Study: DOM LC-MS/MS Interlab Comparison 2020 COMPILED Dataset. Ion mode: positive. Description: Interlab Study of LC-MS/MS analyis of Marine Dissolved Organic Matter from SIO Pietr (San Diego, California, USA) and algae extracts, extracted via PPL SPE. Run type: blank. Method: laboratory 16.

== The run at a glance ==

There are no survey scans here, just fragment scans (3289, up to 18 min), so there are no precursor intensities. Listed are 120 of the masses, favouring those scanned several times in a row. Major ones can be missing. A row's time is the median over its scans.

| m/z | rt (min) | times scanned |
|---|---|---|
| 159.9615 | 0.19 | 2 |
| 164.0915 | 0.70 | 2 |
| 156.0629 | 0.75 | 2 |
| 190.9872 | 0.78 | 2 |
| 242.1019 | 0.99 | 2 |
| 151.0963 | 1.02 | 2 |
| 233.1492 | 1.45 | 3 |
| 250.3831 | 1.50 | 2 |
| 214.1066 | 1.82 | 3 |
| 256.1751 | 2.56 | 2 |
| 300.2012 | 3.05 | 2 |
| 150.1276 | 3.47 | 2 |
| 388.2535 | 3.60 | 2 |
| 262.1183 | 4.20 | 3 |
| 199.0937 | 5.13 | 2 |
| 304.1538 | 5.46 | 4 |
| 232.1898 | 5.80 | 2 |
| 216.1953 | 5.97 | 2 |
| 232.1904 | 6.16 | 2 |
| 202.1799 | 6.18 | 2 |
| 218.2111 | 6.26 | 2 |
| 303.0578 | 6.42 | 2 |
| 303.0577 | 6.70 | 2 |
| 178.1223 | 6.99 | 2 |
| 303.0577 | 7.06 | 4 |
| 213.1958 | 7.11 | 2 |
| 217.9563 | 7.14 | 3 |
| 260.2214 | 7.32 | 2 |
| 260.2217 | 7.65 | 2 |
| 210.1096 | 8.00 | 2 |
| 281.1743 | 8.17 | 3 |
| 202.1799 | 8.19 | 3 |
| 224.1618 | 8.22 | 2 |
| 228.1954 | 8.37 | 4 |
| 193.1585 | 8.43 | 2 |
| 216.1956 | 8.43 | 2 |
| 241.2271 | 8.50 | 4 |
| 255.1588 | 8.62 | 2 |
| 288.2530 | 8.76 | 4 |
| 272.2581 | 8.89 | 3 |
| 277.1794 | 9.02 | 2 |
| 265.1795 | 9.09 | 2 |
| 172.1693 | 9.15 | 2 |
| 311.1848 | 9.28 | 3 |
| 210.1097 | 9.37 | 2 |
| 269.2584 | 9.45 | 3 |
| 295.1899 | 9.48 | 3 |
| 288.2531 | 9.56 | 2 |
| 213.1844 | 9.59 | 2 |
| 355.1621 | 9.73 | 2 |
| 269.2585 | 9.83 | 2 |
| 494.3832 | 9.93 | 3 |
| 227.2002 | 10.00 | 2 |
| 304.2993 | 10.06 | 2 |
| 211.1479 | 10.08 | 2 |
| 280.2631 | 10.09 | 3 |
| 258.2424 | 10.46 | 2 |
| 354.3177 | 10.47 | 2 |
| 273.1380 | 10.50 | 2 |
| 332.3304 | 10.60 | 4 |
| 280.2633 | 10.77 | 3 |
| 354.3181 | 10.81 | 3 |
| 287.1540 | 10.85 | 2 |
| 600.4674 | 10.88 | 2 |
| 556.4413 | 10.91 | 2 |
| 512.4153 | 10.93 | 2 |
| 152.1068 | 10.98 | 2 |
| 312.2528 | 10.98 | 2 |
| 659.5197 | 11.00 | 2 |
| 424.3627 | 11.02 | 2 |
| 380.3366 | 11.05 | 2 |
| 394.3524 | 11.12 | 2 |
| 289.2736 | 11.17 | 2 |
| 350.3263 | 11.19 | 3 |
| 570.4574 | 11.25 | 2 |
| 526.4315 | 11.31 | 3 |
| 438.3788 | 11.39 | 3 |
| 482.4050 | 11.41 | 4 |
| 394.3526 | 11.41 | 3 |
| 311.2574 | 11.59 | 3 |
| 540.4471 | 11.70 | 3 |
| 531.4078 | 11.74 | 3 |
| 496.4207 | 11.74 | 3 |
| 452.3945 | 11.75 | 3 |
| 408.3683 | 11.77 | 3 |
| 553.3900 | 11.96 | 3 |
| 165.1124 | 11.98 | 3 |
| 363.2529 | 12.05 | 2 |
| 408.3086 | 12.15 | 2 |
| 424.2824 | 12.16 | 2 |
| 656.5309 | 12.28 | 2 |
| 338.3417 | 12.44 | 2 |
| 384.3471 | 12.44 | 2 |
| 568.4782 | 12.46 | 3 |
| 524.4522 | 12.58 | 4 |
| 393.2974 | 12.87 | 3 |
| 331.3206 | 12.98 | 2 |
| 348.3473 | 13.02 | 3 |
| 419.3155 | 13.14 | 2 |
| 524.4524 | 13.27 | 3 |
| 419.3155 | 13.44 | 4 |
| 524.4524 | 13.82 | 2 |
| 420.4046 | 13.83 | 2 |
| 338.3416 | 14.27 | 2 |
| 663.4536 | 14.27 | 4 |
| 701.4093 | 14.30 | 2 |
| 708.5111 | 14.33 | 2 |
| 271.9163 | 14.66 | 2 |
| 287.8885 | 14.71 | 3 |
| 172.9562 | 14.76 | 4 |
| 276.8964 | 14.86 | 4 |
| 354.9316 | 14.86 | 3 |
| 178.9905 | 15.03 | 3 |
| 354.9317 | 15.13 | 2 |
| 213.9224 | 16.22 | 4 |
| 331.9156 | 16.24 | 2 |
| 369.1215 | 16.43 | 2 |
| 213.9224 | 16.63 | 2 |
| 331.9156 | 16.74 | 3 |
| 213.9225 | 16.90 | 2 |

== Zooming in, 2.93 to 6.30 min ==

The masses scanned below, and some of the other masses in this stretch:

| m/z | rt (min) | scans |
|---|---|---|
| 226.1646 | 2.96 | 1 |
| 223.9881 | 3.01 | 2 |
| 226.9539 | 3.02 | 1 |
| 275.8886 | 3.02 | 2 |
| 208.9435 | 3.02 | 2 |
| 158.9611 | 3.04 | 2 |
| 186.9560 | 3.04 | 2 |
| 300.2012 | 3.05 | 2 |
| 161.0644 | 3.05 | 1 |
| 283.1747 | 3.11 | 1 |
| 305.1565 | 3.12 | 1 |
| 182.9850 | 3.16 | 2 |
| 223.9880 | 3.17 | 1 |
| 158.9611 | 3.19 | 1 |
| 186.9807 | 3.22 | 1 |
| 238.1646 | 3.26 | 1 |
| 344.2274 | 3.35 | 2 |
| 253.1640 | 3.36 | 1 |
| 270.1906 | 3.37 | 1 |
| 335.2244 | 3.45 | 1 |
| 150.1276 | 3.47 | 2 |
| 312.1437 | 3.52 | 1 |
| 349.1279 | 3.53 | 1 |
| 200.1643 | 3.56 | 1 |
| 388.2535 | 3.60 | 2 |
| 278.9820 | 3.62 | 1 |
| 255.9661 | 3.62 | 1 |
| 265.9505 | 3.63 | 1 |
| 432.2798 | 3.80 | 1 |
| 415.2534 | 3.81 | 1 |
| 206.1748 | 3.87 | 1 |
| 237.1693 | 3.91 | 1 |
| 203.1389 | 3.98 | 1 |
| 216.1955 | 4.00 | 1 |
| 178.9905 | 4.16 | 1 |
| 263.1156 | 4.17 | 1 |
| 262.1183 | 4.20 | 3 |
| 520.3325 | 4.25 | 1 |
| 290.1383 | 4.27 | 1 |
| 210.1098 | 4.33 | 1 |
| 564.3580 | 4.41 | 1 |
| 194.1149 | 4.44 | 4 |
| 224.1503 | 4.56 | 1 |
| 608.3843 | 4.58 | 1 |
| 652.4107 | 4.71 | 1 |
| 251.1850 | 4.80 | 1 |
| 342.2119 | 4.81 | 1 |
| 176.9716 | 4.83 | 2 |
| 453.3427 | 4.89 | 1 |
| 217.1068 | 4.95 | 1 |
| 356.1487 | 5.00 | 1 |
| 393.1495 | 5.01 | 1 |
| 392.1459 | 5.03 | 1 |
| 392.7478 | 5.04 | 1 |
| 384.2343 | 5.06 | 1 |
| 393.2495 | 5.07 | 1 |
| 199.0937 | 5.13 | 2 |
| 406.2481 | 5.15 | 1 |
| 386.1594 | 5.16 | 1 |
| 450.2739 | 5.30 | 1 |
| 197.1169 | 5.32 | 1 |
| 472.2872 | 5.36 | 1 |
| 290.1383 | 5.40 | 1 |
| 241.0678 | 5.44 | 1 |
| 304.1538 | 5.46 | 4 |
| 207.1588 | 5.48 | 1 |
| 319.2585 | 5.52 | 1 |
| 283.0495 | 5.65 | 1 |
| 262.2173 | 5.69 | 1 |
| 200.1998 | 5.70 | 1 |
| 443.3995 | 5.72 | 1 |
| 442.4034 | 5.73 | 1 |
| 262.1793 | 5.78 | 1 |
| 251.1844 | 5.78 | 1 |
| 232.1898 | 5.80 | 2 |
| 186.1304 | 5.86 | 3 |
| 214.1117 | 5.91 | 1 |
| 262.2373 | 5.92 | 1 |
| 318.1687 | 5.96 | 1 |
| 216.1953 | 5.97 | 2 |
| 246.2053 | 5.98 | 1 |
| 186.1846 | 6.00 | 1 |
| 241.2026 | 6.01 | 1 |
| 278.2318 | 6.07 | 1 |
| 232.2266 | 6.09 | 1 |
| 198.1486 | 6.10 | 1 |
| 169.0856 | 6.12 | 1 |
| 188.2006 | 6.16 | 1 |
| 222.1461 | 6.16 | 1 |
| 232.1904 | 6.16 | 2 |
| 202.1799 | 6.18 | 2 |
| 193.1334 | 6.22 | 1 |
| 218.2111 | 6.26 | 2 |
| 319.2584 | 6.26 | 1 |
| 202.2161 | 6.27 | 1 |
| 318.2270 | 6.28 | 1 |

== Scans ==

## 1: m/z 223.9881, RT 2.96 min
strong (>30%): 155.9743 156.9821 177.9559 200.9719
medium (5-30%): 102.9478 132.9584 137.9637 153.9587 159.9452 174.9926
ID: Reads as inorganic or metal-containing ion. Confidence 0.80.

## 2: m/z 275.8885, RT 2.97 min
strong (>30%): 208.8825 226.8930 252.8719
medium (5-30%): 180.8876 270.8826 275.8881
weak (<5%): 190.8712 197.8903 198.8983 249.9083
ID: Reads as inorganic or metal-containing ion. Confidence 0.80.

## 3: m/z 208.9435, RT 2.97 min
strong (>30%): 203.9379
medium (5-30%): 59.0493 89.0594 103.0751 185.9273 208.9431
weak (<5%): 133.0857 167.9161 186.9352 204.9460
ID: No confident match or formula.

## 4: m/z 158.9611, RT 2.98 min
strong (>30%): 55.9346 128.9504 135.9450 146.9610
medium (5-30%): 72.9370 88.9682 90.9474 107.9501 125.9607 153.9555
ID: Reads as inorganic or metal-containing ion. Confidence 0.80.

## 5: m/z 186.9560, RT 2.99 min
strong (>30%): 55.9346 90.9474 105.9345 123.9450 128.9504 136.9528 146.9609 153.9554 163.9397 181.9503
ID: Reads as inorganic or metal-containing ion. Confidence 0.80.

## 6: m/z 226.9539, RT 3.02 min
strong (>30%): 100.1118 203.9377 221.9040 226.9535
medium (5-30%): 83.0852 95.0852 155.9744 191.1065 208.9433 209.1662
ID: Reads as salt cluster ion. This scan alone may not settle the call. Confidence 0.76.

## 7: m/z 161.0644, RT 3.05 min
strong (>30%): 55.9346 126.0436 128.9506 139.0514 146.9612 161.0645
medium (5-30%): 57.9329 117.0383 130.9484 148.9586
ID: No confident match or formula.

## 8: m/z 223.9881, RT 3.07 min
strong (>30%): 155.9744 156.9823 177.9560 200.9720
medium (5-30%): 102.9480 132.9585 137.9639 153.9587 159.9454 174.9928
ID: Reads as inorganic or metal-containing ion. Confidence 0.80.

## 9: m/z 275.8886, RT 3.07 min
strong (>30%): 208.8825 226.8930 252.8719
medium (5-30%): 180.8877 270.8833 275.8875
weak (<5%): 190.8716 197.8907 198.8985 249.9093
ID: Reads as inorganic or metal-containing ion. Confidence 0.80.

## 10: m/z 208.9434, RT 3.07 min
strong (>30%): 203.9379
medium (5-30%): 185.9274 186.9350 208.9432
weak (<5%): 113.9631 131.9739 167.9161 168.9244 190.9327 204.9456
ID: Reads as inorganic or metal-containing ion. Confidence 0.80.

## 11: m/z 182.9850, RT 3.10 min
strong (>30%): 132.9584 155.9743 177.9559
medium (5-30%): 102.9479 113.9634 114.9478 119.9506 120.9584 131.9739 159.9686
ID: Reads as inorganic or metal-containing ion. Confidence 0.80.

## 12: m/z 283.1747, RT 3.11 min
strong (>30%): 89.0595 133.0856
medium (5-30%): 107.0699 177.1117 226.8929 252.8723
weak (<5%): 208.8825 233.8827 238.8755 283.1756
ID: [M+H]+ of C12H26O7, probably Hexaethylene glycol, OCCOCCOCCOCCOCCOCCO. Confidence 0.89.
Peak formulas, by exact mass:
  89.0595: C4H9O2+ (piece *CCOCCO)
  107.0699: C4H11O3+ (piece *OCCOCCO)
  133.0856: C6H13O3+ (piece *CCOCCOCCO)
  177.1117: C8H17O4+ (piece *CCOCCOCCOCCO)
  283.1756: C12H27O7+ precursor
Candidates for C12H26O7 [M+H]+, with the chance of each:
  Hexaethylene glycol, OCCOCCOCCOCCOCCOCCO (0.89)
  not listed (0.11)

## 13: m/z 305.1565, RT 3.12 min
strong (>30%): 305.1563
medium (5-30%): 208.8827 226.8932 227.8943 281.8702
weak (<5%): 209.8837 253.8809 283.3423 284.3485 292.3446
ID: Elutes with scan 12, and together they fit one molecule, C12H26O7, as [M+H]+ there and [M+Na]+ here. That would make the ion C12H26NaO7+.

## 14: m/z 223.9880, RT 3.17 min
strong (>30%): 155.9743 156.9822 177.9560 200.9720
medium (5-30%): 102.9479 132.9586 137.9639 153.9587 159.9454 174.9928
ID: Reads as inorganic or metal-containing ion. Confidence 0.80.

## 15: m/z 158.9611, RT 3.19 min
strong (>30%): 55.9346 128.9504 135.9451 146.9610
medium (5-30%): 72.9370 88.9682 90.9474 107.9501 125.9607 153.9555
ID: Reads as inorganic or metal-containing ion. Confidence 0.80.

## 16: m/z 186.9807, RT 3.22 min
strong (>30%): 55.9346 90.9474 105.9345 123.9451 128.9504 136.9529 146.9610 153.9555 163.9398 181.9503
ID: Reads as inorganic or metal-containing ion. Confidence 0.80.

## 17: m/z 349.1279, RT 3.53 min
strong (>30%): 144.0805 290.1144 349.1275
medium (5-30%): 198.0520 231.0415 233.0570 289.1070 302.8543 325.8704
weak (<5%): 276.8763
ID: Mass differences fit C2H4O2 to 289.1070.

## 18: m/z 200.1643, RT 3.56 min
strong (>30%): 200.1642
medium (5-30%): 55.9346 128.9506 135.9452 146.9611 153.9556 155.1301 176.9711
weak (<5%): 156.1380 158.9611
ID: Ion formula probably C11H22NO2+. The call may need more than this one scan.

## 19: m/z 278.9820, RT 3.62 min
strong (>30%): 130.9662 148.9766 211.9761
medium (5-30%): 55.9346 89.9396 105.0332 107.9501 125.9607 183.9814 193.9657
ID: Reads as inorganic or metal-containing ion. Confidence 0.80.

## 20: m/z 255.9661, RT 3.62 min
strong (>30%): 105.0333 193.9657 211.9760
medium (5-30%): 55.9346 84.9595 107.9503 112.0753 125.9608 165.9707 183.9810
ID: Reads as inorganic or metal-containing ion. Confidence 0.65.

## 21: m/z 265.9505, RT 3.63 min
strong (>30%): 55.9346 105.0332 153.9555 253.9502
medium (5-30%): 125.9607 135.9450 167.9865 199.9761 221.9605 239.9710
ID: Reads as inorganic or metal-containing ion. Confidence 0.65.

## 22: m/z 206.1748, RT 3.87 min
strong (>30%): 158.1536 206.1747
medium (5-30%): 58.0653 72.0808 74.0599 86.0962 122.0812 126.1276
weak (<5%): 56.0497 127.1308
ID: Composition C10H24NO3+; not identified further. Confidence 0.99.
Peak formulas, by exact mass:
  56.0497: C3H6N+
  58.0653: C3H8N+ (loss of C7H16O3)
  72.0808: C4H10N+ (loss of C6H14O3)
  74.0599: C3H8NO+ (loss of C7H16O2)
  86.0962: C5H12N+ (loss of C5H12O3)
  122.0812: C4H12NO3+ (loss of C6H12)
  126.1276: C8H16N+
  158.1536: C9H20NO+ (loss of CH4O2)
  206.1747: C10H24NO3+ precursor

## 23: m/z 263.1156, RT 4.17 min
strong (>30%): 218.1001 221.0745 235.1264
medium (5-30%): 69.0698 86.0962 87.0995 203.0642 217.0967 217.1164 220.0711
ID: Unassigned.

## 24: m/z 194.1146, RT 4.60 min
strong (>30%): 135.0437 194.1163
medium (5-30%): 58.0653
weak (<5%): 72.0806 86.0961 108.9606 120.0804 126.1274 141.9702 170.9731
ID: Likely formula C11H15NO2 ([M+H]+, ion C11H16NO2+). Confidence 0.84.
Peak formulas, by exact mass:
  58.0653: C3H8N+ (loss of C8H8O2)
  135.0437: C8H7O2+ (loss of C3H9N)
  194.1163: C11H16NO2+ precursor
Candidates for C11H15NO2 [M+H]+, with the chance of each:
  Butyl 4-aminobenzoate, CCCCOC(=O)c1ccc(N)cc1 (0.26)
  not listed (0.74)

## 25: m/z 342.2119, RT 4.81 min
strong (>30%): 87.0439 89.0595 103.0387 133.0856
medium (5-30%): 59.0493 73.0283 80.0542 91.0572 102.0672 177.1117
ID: Likely formula C14H28O8 ([M+NH4]+, ion C14H32NO8+). Confidence 0.96.
Peak formulas, by exact mass:
  59.0493: C3H7O+
  73.0283: C3H5O2+
  87.0439: C4H7O2+
  89.0595: C4H9O2+
  103.0387: C4H7O3+
  133.0856: C6H13O3+
  177.1117: C8H17O4+ (loss of C6H15NO4)

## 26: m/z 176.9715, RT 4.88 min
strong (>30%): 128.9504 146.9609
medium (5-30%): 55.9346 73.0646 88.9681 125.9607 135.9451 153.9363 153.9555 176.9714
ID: Reads as inorganic or metal-containing ion. Confidence 0.80.

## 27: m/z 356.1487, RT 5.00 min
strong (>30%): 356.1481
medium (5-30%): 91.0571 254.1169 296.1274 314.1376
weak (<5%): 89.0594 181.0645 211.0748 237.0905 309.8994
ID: Likely formula C20H21NO5 ([M+H]+, ion C20H22NO5+). Confidence 0.96. Class: Morphinans.
Peak formulas, by exact mass:
  181.0645: C13H9O+ (loss of C7H13NO4)
  211.0748: C14H11O2+ (loss of C6H11NO3)
  237.0905: C16H13O2+ (loss of C4H9NO3)
  254.1169: C16H16NO2+ (loss of C4H6O3)
  296.1274: C18H18NO3+ (loss of C2H4O2)
  314.1376: C18H20NO4+ (loss of C2H2O)
  356.1481: C20H22NO5+ precursor
Candidates for C20H21NO5 [M+H]+, with the chance of each:
  CC(=O)Oc1ccc2c3c1OC1C(OC(C)=O)C=CC4C(C2)NCCC341 (in silico) (0.12)
  CC(=O)OC1C=CC2C3Cc4ccc(O)c5c4C2(CCN3C(C)=O)C1O5 (0.06)
  CC(=O)Oc1ccc2c3c1OC1C(=O)CCC4C(C2)N(C(C)=O)CCC314 (0.04)
  not listed (0.78)

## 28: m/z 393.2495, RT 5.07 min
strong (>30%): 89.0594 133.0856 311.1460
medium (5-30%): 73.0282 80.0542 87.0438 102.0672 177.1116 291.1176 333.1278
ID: Unassigned.

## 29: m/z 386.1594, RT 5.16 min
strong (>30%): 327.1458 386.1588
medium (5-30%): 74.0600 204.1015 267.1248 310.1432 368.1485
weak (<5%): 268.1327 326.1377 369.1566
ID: Likely formula C21H23NO6 ([M+H]+, ion C21H24NO6+). Confidence 0.86. Class: Morphinans.
Peak formulas, by exact mass:
  74.0600: C3H8NO+
  204.1015: C12H14NO2+ (loss of C9H10O4)
  267.1248: C17H17NO2+•
  268.1327: C17H18NO2+ (loss of C4H6O4)
  310.1432: C19H20NO3+ (loss of C2H4O3)
  326.1377: C19H20NO4+ (loss of C2H4O2)
  327.1458: C19H21NO4+•
  368.1485: C21H22NO5+ (loss of H2O)
  369.1566: C21H23NO5+•
  386.1588: C21H24NO6+ precursor

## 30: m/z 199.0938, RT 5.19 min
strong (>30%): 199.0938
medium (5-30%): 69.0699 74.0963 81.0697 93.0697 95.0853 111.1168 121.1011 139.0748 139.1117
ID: Ion formula probably C8H16NaO4+. Confidence 0.63.
Peak formulas, by exact mass:
  69.0699: C5H9+ (loss of C3H7NaO4)
  81.0697: C6H9+
  93.0697: C7H9+
  95.0853: C7H11+
  139.0748: C8H11O2+
  199.0938: C8H16NaO4+ precursor

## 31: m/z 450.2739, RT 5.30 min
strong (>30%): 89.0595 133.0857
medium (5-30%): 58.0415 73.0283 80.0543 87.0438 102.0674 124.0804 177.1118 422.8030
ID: No annotation.

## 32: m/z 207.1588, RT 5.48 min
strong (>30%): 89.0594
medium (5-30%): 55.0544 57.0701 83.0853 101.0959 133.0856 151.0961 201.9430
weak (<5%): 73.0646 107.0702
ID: Triethylene glycol monobutyl ether, CCCCOCCOCCOCCO; C10H22O4, [M+H]+. No standard was run. Confidence 0.91.
Peak formulas, by exact mass:
  55.0544: C4H7+
  57.0701: C4H9+ (piece *CCCC)
  83.0853: C6H11+
  89.0594: C4H9O2+ (piece *CCOCCO)
  101.0959: C6H13O+ (piece *CCOCCCC)
  107.0702: C4H11O3+ (piece *OCCOCCO)
  133.0856: C6H13O3+ (piece *CCOCCOCCO)
  151.0961: C6H15O4+ (piece *OCCOCCOCCO)
Candidates for C10H22O4 [M+H]+, with the chance of each:
  Triethylene glycol monobutyl ether, CCCCOCCOCCOCCO (0.91)
  not listed (0.09)

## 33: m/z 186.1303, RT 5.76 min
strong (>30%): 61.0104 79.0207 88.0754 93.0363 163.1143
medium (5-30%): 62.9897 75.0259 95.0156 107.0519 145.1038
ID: Unassigned.

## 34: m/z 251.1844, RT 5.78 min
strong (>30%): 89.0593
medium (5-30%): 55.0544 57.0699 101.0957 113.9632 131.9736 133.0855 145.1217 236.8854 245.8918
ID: Level 3: C12H26O5 | [M+H]+ | Tetraethyleneglycol monobutyl ether or isomer | CCCCOCCOCCOCCOCCO.
Peak formulas, by exact mass:
  55.0544: C4H7+
  57.0699: C4H9+ (loss of C8H18O5)
  89.0593: C4H9O2+ (loss of C8H18O3)
  101.0957: C6H13O+ (loss of C6H14O4)
  133.0855: C6H13O3+ (loss of C6H14O2)
  145.1217: C8H17O2+ (loss of C4H10O3)

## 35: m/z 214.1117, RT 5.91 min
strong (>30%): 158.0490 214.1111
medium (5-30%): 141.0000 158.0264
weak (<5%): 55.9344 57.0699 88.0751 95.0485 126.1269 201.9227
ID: Mass differences fit C4H8 to 158.0490.

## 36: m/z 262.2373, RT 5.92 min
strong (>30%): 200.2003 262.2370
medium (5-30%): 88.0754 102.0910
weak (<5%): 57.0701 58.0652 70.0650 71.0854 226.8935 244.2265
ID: Composition C14H32NO3+; not identified further. Confidence 1.00. Class: Organonitrogen compounds.
Peak formulas, by exact mass:
  57.0701: C4H9+
  70.0650: C4H8N+
  88.0754: C4H10NO+ (loss of C10H22O2)
  102.0910: C5H12NO+ (loss of C9H20O2)
  200.2003: C12H26NO+ (loss of C2H6O2)
  244.2265: C14H30NO2+ (loss of H2O)
  262.2370: C14H32NO3+ precursor

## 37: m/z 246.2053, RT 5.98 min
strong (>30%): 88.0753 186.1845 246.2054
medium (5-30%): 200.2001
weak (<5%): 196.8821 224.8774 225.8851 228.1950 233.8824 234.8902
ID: Likely formula C13H27NO3 ([M+H]+, ion C13H28NO3+). Confidence 0.89. Class: Carboxylic acids and derivatives.
Peak formulas, by exact mass:
  88.0753: C4H10NO+ (loss of C9H18O2)
  186.1845: C11H24NO+ (loss of C2H4O2)
  200.2001: C12H26NO+ (loss of CH2O2)
  246.2054: C13H28NO3+ precursor

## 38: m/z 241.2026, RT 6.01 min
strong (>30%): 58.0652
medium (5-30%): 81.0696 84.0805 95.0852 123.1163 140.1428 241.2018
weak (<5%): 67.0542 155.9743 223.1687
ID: Formula candidates: C12H25N4O+ 0.39.

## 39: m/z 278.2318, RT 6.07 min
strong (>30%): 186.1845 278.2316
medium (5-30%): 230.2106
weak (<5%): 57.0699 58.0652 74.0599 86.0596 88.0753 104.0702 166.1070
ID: Likely formula C14H31NO4 ([M+H]+, ion C14H32NO4+). Confidence 0.92. Class: Organonitrogen compounds.
Peak formulas, by exact mass:
  57.0699: C4H9+
  58.0652: C3H8N+
  74.0599: C3H8NO+
  86.0596: C4H8NO+
  88.0753: C4H10NO+ (loss of C10H22O3)
  104.0702: C4H10NO2+ (loss of C10H22O2)
  166.1070: C6H16NO4+ (loss of C8H16)
  186.1845: C11H24NO+ (loss of C3H8O3)
  230.2106: C13H28NO2+ (loss of CH4O2)
  278.2316: C14H32NO4+ precursor
Candidates for C14H31NO4 [M+H]+, with the chance of each:
  CCCCCCCC[N+]([O-])(CCO)CCOCCO (in silico) (0.18)
  3-[2,3-dihydroxypropyl(octyl)amino]propane-1,2-diol, CCCCCCCCN(CC(O)CO)CC(O)CO (0.04)
  not listed (0.78)

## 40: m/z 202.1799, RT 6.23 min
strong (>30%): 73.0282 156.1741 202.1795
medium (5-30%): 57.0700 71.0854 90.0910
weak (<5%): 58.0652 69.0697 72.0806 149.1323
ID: Level 3: related to the [M+H]+ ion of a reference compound, CCCCCCCCNC(C)(C)C(=O)O, with -CH2 (-14.0157 Da). Likely C11H23NO2, observed as [M+H]+. The scaffold is a hypothesis.
Peak formulas, by exact mass:
  57.0700: C4H9+ (loss of C7H15NO2)
  58.0652: C3H8N+ (loss of C8H16O2)
  71.0854: C5H11+ (loss of C6H13NO2)
  73.0282: C3H5O2+ (loss of C8H19N)
  156.1741: C10H22N+ (loss of CH2O2)
  202.1795: C11H24NO2+ precursor

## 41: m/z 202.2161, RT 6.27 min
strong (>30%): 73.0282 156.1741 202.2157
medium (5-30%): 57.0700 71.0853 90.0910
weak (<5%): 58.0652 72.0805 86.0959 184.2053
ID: Likely formula C12H27NO ([M+H]+, ion C12H28NO+). Confidence 0.91.
Peak formulas, by exact mass:
  57.0700: C4H9+ (loss of C8H19NO)
  58.0652: C3H8N+ (loss of C9H20O)
  71.0853: C5H11+ (loss of C7H17NO)
  72.0805: C4H10N+ (loss of C8H18O)
  86.0959: C5H12N+ (loss of C7H16O)
  90.0910: C4H12NO+ (loss of C8H16)
  156.1741: C10H22N+ (loss of C2H6O)
  202.2157: C12H28NO+ precursor

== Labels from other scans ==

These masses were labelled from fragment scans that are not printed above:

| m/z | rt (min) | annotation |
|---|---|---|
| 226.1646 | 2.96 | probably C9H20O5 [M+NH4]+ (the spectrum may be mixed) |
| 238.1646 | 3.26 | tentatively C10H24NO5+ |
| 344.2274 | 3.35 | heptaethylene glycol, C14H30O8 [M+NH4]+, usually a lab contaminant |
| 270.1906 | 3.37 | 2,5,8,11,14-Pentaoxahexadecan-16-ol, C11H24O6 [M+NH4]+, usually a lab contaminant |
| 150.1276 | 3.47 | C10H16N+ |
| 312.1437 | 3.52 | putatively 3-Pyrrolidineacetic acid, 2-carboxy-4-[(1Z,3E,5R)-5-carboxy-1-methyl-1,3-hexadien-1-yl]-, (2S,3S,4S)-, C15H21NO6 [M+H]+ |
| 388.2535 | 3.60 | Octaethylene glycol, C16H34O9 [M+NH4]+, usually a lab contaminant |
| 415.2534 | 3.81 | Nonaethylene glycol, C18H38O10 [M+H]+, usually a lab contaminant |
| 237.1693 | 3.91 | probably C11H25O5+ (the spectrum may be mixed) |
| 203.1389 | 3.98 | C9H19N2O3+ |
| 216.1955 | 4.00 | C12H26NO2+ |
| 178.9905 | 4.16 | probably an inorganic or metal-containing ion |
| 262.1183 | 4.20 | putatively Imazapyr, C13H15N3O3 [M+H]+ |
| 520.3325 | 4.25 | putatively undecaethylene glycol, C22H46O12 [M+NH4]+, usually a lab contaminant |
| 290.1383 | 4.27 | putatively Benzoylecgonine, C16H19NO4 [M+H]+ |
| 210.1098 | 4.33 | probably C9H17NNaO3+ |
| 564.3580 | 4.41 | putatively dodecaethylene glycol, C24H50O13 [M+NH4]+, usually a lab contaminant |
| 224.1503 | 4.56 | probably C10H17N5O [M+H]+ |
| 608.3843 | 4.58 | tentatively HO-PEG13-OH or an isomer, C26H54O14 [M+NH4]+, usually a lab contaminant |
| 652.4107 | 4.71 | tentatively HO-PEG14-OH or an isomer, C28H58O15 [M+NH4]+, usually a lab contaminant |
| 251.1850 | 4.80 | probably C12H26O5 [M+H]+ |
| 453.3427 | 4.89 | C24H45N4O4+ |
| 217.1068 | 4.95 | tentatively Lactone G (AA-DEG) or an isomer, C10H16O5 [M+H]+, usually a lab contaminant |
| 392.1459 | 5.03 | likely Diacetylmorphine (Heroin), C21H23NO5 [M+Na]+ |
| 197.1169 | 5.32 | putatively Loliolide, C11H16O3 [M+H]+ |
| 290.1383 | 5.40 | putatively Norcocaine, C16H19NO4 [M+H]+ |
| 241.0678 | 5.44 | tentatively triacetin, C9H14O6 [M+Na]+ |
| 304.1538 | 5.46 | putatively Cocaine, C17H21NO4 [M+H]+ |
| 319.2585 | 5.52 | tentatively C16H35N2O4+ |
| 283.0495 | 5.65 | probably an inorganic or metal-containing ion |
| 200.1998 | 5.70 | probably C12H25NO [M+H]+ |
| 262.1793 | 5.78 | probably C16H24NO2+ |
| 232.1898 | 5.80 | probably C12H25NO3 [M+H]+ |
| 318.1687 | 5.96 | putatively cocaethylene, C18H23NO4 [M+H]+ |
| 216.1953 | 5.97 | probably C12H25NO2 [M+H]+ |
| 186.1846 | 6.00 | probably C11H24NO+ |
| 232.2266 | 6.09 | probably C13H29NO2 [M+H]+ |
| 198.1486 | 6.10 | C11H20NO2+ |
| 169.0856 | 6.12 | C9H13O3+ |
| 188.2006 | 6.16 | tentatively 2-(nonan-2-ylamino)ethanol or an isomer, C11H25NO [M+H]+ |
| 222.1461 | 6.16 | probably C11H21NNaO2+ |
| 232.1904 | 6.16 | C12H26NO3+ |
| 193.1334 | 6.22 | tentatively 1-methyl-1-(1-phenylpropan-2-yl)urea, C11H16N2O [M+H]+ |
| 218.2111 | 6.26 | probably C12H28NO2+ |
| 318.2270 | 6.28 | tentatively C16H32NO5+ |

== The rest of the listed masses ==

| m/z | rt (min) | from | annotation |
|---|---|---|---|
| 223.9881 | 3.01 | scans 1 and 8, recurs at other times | probably an inorganic or metal-containing ion (perhaps background, or a peak's tail) |
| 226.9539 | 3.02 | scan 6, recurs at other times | probably a salt cluster ion (perhaps background, or a peak's tail) |
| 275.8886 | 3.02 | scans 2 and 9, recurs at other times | probably an inorganic or metal-containing ion (perhaps background, or a peak's tail) |
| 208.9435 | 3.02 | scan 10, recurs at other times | probably an inorganic or metal-containing ion (perhaps background, or a peak's tail) |
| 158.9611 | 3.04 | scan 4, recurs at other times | probably an inorganic or metal-containing ion (perhaps background, or a peak's tail) |
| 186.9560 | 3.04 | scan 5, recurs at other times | probably an inorganic or metal-containing ion (perhaps background, or a peak's tail) |
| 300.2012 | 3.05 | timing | probably [M+NH4]+ of the molecule that gives 283.1747 (likely Hexaethylene glycol), usually a lab contaminant |
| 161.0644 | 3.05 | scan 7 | no label |
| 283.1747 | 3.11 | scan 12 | likely Hexaethylene glycol, C12H26O7 [M+H]+, usually a lab contaminant |
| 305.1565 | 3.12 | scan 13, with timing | probably [M+Na]+ of the molecule that gives 283.1747 (likely Hexaethylene glycol), usually a lab contaminant |
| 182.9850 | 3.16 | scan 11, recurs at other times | probably an inorganic or metal-containing ion (perhaps background, or a peak's tail) |
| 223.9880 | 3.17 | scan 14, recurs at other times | probably an inorganic or metal-containing ion (perhaps background, or a peak's tail) |
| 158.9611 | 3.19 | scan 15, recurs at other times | probably an inorganic or metal-containing ion (perhaps background, or a peak's tail) |
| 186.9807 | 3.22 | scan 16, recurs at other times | probably an inorganic or metal-containing ion (perhaps background, or a peak's tail) |
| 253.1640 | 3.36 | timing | probably [M+H]+ of the molecule that gives 270.1906 (2,5,8,11,14-Pentaoxahexadecan-16-ol), usually a lab contaminant |
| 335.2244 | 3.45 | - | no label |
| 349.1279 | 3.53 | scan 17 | no label |
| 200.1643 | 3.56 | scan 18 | tentatively C11H22NO2+ |
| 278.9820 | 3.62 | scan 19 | probably an inorganic or metal-containing ion |
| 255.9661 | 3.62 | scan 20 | probably an inorganic or metal-containing ion |
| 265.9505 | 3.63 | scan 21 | probably an inorganic or metal-containing ion |
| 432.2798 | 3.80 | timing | probably [M+NH4]+ of the molecule that gives 415.2534 (Nonaethylene glycol), usually a lab contaminant |
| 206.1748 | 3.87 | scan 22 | C10H24NO3+ |
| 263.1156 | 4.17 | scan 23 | no label |
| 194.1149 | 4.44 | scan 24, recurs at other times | probably C11H15NO2 [M+H]+ (perhaps background, or a peak's tail) |
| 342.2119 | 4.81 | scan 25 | probably C14H28O8 [M+NH4]+ |
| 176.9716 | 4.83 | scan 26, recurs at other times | probably an inorganic or metal-containing ion (perhaps background, or a peak's tail) |
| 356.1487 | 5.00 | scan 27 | probably C20H21NO5 [M+H]+ |
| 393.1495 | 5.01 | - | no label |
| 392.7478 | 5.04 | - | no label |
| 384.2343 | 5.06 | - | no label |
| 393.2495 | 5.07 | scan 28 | no label |
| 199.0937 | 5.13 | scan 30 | tentatively C8H16NaO4+ |
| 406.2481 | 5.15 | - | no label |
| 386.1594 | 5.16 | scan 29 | probably C21H23NO6 [M+H]+ |
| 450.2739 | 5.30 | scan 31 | no label |
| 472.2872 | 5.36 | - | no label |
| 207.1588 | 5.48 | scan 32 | Triethylene glycol monobutyl ether, C10H22O4 [M+H]+, usually a lab contaminant |
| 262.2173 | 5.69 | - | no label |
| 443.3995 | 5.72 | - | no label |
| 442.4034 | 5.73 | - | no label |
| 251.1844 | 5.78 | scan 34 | tentatively Tetraethyleneglycol monobutyl ether or an isomer, C12H26O5 [M+H]+, usually a lab contaminant |
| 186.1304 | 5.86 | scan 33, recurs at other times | no label (perhaps background, or a peak's tail) |
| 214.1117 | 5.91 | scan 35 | no label |
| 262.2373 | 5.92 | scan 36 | C14H32NO3+ |
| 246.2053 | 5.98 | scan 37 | probably C13H27NO3 [M+H]+ |
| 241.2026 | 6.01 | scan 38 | no label |
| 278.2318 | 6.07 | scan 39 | probably C14H31NO4 [M+H]+ |
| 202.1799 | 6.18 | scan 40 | probably C11H23NO2 [M+H]+ |
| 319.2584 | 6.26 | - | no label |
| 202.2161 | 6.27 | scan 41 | probably C12H27NO [M+H]+ |

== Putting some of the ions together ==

- At 3.11 min, 3 masses probably come from one molecule, likely Hexaethylene glycol (C12H26O7), usually a lab contaminant: 283.1747 [M+H]+, 305.1565 [M+Na]+ and 300.2012 [M+NH4]+.
- At 3.37 min, 2 masses probably come from one molecule, 2,5,8,11,14-Pentaoxahexadecan-16-ol (C11H24O6), usually a lab contaminant: 270.1906 [M+NH4]+ and 253.1640 [M+H]+.
- At 3.81 min, 2 masses probably come from one molecule, Nonaethylene glycol (C18H38O10), usually a lab contaminant: 415.2534 [M+H]+ and 432.2798 [M+NH4]+.